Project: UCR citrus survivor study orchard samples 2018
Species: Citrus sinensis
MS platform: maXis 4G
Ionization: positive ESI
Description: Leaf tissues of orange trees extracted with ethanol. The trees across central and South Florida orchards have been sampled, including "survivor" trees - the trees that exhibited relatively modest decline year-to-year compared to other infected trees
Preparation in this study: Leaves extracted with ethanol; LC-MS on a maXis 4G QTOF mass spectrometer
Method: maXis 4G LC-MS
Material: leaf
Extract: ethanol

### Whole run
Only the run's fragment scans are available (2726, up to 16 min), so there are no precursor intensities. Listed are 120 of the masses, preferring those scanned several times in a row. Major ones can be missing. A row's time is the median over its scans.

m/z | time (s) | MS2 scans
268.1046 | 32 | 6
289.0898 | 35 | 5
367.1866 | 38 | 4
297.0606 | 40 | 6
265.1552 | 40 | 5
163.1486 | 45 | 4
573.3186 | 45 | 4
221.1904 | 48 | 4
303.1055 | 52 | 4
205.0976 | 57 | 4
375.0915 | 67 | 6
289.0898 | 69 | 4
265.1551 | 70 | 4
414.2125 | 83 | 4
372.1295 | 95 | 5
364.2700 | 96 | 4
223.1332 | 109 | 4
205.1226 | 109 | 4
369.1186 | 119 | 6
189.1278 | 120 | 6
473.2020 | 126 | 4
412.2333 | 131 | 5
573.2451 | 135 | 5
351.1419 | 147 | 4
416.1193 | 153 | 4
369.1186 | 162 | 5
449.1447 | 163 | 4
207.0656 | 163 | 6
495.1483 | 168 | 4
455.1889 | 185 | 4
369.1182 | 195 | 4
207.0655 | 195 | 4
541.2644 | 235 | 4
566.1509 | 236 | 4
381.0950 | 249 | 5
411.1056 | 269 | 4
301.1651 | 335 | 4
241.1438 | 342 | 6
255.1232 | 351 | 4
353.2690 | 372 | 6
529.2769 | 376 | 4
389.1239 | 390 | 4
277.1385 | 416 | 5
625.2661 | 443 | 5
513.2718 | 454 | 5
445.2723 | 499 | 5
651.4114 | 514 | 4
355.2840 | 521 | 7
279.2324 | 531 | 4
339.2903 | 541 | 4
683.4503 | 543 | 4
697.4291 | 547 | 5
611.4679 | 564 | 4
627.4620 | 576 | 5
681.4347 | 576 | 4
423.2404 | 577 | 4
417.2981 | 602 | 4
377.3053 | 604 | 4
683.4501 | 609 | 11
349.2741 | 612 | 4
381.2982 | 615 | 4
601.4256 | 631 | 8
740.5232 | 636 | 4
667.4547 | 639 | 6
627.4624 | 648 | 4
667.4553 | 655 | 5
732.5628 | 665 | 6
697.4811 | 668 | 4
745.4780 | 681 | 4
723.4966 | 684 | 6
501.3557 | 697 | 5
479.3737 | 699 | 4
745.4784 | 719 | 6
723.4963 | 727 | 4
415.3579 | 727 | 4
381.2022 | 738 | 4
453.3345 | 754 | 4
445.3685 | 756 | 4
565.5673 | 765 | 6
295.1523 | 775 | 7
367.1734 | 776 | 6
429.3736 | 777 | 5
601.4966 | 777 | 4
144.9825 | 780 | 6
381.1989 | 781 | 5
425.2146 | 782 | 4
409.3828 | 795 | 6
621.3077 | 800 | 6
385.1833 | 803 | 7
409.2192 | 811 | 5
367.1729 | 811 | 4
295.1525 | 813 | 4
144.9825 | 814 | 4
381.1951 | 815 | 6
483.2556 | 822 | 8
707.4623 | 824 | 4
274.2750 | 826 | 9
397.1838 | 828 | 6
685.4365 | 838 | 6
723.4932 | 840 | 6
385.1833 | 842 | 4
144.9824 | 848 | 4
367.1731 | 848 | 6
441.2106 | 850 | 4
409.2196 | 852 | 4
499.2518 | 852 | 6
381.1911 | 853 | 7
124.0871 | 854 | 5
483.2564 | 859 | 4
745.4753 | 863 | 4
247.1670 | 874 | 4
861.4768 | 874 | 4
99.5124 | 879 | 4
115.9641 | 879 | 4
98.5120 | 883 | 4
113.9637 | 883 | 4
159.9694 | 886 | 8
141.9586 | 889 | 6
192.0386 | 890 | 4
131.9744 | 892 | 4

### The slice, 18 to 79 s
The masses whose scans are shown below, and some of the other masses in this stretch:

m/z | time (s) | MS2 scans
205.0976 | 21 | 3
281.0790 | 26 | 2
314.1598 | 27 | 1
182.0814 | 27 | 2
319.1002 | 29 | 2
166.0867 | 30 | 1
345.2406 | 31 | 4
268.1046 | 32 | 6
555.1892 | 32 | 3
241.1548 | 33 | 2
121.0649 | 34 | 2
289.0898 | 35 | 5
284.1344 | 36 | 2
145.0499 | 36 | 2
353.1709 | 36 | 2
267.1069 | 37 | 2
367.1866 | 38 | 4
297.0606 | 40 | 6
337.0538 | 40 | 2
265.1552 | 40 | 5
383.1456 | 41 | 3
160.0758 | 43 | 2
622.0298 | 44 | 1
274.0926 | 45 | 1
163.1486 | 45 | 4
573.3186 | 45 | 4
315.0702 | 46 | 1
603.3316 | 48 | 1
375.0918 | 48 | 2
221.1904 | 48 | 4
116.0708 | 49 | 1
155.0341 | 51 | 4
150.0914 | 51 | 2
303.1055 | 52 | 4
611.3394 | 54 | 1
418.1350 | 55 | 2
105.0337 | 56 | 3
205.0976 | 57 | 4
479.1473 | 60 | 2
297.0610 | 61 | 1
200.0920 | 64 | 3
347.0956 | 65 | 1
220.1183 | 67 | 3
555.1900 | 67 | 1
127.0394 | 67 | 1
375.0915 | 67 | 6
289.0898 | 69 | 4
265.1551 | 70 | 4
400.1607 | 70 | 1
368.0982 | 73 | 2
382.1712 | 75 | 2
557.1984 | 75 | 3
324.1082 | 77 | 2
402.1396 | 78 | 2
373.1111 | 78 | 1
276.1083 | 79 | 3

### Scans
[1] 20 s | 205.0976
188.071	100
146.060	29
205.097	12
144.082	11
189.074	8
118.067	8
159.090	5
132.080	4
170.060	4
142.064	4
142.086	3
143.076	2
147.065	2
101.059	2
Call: C11H13N2O2+; most likely C11H12N2O2 as [M+H]+. No structure assigned. A better scan would help confirm this.
Peaks: 132.080: C9H10N+; 144.082: C10H10N+; 146.060: C9H8NO+; 170.060: C11H8NO+; 188.071: C11H10NO2+; 205.097: precursor
Chance of each structure for C11H12N2O2 [M+H]+: Tryptophan, NC(Cc1c[nH]c2ccccc12)C(=O)O: 32%; 2-(1H-indol-3-ylmethylamino)acetic acid, O=C(O)CNCc1c[nH]c2ccccc12: 25%; something else: 43%

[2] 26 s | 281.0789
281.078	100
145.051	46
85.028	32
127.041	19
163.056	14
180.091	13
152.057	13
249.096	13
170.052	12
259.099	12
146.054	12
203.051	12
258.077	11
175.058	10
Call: Small ions: 85.028 C4H5O2+.

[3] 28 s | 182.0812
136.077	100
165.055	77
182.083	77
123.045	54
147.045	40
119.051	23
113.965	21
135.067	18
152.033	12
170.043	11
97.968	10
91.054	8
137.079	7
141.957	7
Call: Precursor loses NH3 to 165.055, H2O + NH3 to 147.045, CH2O2 to 136.077. Small ions: 91.054 C7H7+.

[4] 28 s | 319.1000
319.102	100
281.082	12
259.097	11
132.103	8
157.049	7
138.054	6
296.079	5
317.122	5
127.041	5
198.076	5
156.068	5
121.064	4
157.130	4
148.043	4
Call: Best ion formula, uncertain: C11H20NaO9+. This spectrum alone may not be enough to confirm it.

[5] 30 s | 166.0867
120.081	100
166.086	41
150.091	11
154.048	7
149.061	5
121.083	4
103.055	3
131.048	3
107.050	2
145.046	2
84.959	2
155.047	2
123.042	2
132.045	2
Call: C9H12NO2+; most likely C9H11NO2 as [M+H]+. No structure assigned. A better scan would help confirm this.
Peaks: 120.081: C8H10N+; 149.061: C9H9O2+; 166.086: precursor
Chance of each structure: Phenylalanine, NC(Cc1ccccc1)C(=O)O as [M+H]+: 23%; Cinnamic acid, O=C(O)C=Cc1ccccc1 as [M+NH4]+: 14%; something else: 63%

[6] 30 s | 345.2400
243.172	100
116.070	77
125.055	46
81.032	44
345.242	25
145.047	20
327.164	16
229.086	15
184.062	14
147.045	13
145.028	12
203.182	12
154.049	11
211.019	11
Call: Best ion formula, uncertain: C20H34NaO3+.

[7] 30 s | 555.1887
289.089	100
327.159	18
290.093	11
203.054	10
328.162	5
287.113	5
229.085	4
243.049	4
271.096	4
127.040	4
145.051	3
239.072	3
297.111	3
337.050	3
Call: Best ion formula, uncertain: C20H36NaO16+.
Peaks: 243.049: C8H12NaO7+; 271.096: C16H15O4+; 287.113: C13H19O7+; 289.089: C10H18NaO8+

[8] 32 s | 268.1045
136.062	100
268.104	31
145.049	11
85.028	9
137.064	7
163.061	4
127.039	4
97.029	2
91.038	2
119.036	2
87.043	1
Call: [M+H]+ of C10H13N5O4, probably Adenosine, Nc1ncnc2c1ncn2C1OC(CO)C(O)C1O.
Peaks: 85.028: C4H5O2+; 136.062: C5H6N5+ protonated adenine; 145.049: C6H9O4+; 163.061: C7H7N4O+; 268.104: precursor
Chance of each structure for C10H13N5O4 [M+H]+: Adenosine, Nc1ncnc2c1ncn2C1OC(CO)C(O)C1O: 79%; something else: 21%

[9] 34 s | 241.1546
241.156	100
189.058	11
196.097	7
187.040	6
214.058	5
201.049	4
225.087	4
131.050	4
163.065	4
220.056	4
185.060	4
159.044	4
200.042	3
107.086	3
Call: Precursor loses C2H7N to 196.097. Small ions: 107.086 C8H11+.

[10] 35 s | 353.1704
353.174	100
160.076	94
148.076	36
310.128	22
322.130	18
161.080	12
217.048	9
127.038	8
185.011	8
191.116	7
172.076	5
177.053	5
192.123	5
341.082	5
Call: Candidate ion formulas, none certain: C17H25N2O6+ 0.10.

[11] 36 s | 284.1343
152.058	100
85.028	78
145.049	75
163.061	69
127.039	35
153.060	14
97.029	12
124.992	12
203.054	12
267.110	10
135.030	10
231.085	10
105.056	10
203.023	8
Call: The ion is C10H22NO8+. Another ion of the same compound would help confirm this.

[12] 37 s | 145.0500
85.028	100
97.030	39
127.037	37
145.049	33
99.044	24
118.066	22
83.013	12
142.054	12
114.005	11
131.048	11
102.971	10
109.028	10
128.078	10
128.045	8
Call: The ion is C6H9O4+. A better scan would help confirm this.

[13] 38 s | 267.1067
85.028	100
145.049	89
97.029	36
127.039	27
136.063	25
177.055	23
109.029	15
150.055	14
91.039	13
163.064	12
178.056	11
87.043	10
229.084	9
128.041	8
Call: Best ion formula, uncertain: C10H19O8+.
Peaks: 85.028: C4H5O2+; 91.039: C3H7O3+; 97.029: C5H5O2+; 109.029: C6H5O2+; 127.039: C6H7O3+; 145.049: C6H9O4+; 177.055: C10H9O3+

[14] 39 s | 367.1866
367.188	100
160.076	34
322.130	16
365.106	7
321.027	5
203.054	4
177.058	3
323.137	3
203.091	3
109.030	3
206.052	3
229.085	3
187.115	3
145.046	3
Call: Best ion formula, uncertain: C18H27N2O6+.
Peaks: 160.076: C10H10NO+; 203.091: C9H15O5+; 322.130: C16H20NO6+; 367.188: precursor
Chance of each structure for C18H26N2O6 [M+H]+: CN(C)CCc1c[nH]c2ccc(OC3OC(CO)C(O)C(O)C3O)cc12: 14%; CN(C)CCc1c[nH]c2cccc(OC3(CO)OC(CO)C(O)C3O)c12: 5%; something else: 81%

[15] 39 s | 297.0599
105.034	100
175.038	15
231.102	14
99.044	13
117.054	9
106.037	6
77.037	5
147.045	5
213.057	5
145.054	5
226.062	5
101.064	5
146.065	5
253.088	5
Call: Best ion formula, uncertain: C13H13O8+. A better scan would help confirm this.
Peaks: 99.044: C5H7O2+; 105.034: C7H5O+; 117.054: C5H9O3+; 147.045: C9H7O2+

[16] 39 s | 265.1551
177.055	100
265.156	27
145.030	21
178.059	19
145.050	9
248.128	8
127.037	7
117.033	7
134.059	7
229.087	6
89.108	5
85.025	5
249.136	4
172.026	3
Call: [M+H]+ of C14H20N2O3; probably Feruloylputrescine, COc1cc(C=CC(=O)NCCCCN)ccc1O or a near isomer. Class: Cinnamic acids and derivatives.
Peaks: 89.108: C4H13N2+; 134.059: C8H8NO+; 177.055: C10H9O3+; 248.128: C14H18NO3+; 265.156: precursor
Chance of each structure for C14H20N2O3 [M+H]+: Feruloylputrescine, COc1cc(C=CC(=O)NCCCCN)ccc1O: 43%; COc1ccc(C=CC(=O)NCCCCN)cc1O: 19%; something else: 38%

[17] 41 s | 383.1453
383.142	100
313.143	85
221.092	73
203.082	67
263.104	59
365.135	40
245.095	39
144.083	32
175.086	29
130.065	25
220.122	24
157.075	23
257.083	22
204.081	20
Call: Precursor loses H2O to 365.135, C6H10O5 to 221.092, C6H12O6 to 203.082. Small ions: 130.065 C9H8N+.

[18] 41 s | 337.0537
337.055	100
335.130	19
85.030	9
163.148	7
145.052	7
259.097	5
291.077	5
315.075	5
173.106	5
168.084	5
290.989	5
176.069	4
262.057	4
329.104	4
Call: Best ion formula, uncertain: C13H14NaO9+. Another ion of the same compound would help confirm this.

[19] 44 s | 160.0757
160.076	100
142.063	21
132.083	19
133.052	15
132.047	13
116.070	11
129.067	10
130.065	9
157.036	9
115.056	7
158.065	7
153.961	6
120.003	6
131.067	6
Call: The ion is C10H10NO+.

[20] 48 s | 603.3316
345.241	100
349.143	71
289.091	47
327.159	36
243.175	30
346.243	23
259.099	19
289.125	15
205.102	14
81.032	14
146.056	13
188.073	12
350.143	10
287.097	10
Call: Unknown.

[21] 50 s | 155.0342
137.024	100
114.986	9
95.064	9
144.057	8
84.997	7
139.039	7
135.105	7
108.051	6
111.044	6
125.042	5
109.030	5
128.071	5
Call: C7H7O4+; most likely C7H6O4 as [M+H]+. No structure assigned.
Peaks: 111.044: C6H7O2+; 137.024: C7H5O3+
Chance of each structure for C7H6O4 [M+H]+: 2,5-dihydroxybenzoic acid, O=C(O)c1cc(O)ccc1O: 5%; 3,5-dihydroxybenzoic acid, O=C(O)c1cc(O)cc(O)c1: 5%; something else: 90%

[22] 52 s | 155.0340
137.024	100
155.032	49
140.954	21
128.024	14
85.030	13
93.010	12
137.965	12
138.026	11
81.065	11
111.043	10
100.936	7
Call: C7H7O4+; most likely C7H6O4 as [M+H]+. No structure assigned.
Peaks: 137.024: C7H5O3+; 155.032: precursor
Chance of each structure for C7H6O4 [M+H]+: 2,5-dihydroxybenzoic acid, O=C(O)c1cc(O)ccc1O: 34%; 5-acetyl-4-hydroxypyran-2-one, CC(=O)c1coc(=O)cc1O: 4%; something else: 62%

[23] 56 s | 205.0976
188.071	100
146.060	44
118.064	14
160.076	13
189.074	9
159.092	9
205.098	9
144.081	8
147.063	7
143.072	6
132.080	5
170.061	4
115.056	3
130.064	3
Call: [M+H]+, C11H12N2O2, NC(Cc1c[nH]c2ccccc12)C(=O)O, Tryptophan [level 2] The isomer O=C(O)CNCc1c[nH]c2ccccc12 fits about as well.
Peaks: 118.064: C8H8N+; 144.081: C10H10N+; 146.060: C9H8NO+; 159.092: C10H11N2+; 160.076: C10H10NO+; 188.071: C11H10NO2+; 205.098: precursor

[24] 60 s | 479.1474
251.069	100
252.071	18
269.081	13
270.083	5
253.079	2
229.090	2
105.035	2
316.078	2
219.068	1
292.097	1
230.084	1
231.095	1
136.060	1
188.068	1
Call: The ion is C28H24NaO6+. A better scan would help confirm this.
Peaks: 251.069: C14H12NaO3+; 269.081: C16H13O4+

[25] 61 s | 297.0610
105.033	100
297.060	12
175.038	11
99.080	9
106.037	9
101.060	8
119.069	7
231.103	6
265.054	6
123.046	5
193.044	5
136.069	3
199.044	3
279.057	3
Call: C13H13O8+; most likely C13H12O8 as [M+H]+. No structure assigned. A better scan would help confirm this.
Peaks: 101.060: C5H9O2+; 105.033: C7H5O+; 297.060: precursor

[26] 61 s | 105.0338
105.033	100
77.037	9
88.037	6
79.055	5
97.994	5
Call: The ion is C7H5O+. A better scan would help confirm this.

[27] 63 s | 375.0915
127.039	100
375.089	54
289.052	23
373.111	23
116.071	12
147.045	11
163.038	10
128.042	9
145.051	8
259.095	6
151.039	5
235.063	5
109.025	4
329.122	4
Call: Best ion formula, uncertain: C13H20NaO11+. A better scan would help confirm this.
Peaks: 109.025: C4H6NaO2+; 127.039: C6H7O3+; 151.039: C8H7O3+; 375.089: precursor

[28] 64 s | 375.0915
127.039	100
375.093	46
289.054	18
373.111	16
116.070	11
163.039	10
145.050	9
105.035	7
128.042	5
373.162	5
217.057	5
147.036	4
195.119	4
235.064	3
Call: Best ion formula, uncertain: C13H20NaO11+. A better scan would help confirm this.
Peaks: 127.039: C6H7O3+; 145.050: C6H9O4+; 163.039: C9H7O3+; 289.054: C9H14NaO9+; 375.093: precursor

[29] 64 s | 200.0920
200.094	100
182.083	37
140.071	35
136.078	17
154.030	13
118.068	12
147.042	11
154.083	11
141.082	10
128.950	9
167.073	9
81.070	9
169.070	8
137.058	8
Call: Precursor loses C2H4O2 to 140.071. Small ions: 140.071 C7H10NO2+, 81.070 C6H9+.

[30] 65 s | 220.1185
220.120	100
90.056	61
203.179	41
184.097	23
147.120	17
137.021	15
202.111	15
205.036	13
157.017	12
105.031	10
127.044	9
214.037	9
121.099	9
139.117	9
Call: Precursor loses 2 H2O to 184.097. Small ions: 90.056 C3H8NO2+.

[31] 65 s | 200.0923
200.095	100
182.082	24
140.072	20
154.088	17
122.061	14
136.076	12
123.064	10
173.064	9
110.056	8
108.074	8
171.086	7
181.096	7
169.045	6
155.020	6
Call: Precursor loses H2O to 182.082, CH2O2 to 154.088, CH2O2 + H2O to 136.076. Small ions: 136.076 C8H10NO+.

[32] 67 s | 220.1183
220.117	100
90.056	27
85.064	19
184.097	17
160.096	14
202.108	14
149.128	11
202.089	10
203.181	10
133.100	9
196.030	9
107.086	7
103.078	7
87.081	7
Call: [M+H]+ of C9H17NO5; best candidate, uncertain: pantothenic acid, CC(C)(CO)C(O)C(=O)NCCC(=O)O.

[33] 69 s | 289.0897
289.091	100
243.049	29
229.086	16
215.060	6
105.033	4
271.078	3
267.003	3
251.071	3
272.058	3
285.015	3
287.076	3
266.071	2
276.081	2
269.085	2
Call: Best ion formula, uncertain: C10H18NaO8+.

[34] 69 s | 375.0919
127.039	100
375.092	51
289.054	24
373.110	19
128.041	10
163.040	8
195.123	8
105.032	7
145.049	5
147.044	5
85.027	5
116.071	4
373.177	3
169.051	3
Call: Best ion formula, uncertain: C13H20NaO11+. A better scan would help confirm this.
Peaks: 85.027: C2H6NaO2+; 127.039: C6H7O3+; 145.049: C6H9O4+; 147.044: C9H7O2+; 163.040: C9H7O3+; 289.054: C9H14NaO9+; 375.092: precursor

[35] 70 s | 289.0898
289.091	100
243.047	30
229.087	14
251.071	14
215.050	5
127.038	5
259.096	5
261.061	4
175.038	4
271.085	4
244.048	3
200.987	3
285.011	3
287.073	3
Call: Precursor loses C2H6O to 243.047, C6H10O5 to 127.038.

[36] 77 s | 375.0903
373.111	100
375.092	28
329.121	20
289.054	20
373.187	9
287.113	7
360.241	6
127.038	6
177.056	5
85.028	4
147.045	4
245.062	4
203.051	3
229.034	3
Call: C13H20NaO11+; most likely C13H20O11 as [M+Na]+. No structure assigned. Some main peaks are unassigned, so the spectrum may be mixed.

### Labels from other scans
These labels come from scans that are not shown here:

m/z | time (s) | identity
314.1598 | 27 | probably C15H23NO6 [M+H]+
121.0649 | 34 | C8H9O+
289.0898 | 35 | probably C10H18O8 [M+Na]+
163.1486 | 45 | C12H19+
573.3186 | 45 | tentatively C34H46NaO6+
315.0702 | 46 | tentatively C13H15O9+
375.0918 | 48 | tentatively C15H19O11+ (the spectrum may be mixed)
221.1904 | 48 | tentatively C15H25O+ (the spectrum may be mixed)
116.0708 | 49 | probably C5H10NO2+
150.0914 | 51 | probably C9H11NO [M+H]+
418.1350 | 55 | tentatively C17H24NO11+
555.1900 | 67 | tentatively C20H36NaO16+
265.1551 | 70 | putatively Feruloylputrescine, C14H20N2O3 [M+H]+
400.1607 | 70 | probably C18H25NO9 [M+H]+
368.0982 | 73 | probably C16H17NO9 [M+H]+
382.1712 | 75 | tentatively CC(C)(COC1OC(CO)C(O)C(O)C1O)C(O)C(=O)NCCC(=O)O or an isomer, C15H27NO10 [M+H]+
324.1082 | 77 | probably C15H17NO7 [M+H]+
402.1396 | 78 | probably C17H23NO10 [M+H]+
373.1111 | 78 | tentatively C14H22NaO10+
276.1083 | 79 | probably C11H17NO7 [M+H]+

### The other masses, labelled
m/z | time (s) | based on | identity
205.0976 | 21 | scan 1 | probably C11H12N2O2 [M+H]+
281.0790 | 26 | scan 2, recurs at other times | unassigned (perhaps background, or a peak's tail)
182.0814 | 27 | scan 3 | unassigned
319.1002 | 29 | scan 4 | tentatively C11H20NaO9+
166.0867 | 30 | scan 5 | probably C9H11NO2 [M+H]+
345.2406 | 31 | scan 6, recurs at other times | tentatively C20H34NaO3+ (perhaps background, or a peak's tail)
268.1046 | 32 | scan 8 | likely Adenosine, C10H13N5O4 [M+H]+
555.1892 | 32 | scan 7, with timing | probably [2M+Na]+ of the molecule that gives 289.0898 (C10H18O8)
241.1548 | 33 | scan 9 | unassigned
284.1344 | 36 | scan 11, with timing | probably [M+NH4]+ of the molecule that gives 289.0898 (C10H18O8)
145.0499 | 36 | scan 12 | probably C6H9O4+
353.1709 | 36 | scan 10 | unassigned
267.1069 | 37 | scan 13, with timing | probably [M+H]+ of the molecule that gives 289.0898 (C10H18O8)
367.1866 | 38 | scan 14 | tentatively C18H27N2O6+
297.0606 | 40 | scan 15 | tentatively C13H13O8+
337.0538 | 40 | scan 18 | tentatively C13H14NaO9+
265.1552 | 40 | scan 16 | likely Feruloylputrescine or an isomer, C14H20N2O3 [M+H]+
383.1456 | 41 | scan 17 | unassigned
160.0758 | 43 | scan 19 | probably C10H10NO+
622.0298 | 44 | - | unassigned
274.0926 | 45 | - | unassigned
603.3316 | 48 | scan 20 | unassigned
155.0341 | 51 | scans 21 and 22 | probably C7H6O4 [M+H]+
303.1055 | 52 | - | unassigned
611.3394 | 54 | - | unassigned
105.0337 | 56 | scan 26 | probably C7H5O+
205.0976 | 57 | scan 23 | putatively Tryptophan or an isomer, C11H12N2O2 [M+H]+
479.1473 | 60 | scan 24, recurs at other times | probably C28H24NaO6+ (perhaps background, or a peak's tail)
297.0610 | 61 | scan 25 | probably C13H12O8 [M+H]+
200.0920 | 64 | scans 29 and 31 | unassigned
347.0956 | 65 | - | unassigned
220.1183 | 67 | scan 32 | tentatively pantothenic acid, C9H17NO5 [M+H]+
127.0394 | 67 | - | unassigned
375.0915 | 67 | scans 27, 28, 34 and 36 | probably C13H20O11 [M+Na]+ (the spectrum may be mixed)
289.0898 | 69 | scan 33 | tentatively C10H18NaO8+
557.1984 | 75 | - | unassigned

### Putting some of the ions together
- At 35 s, 4 masses probably come from one molecule, C10H18O8: 289.0898 [M+Na]+, 267.1069 [M+H]+, 284.1344 [M+NH4]+ and 555.1892 [2M+Na]+.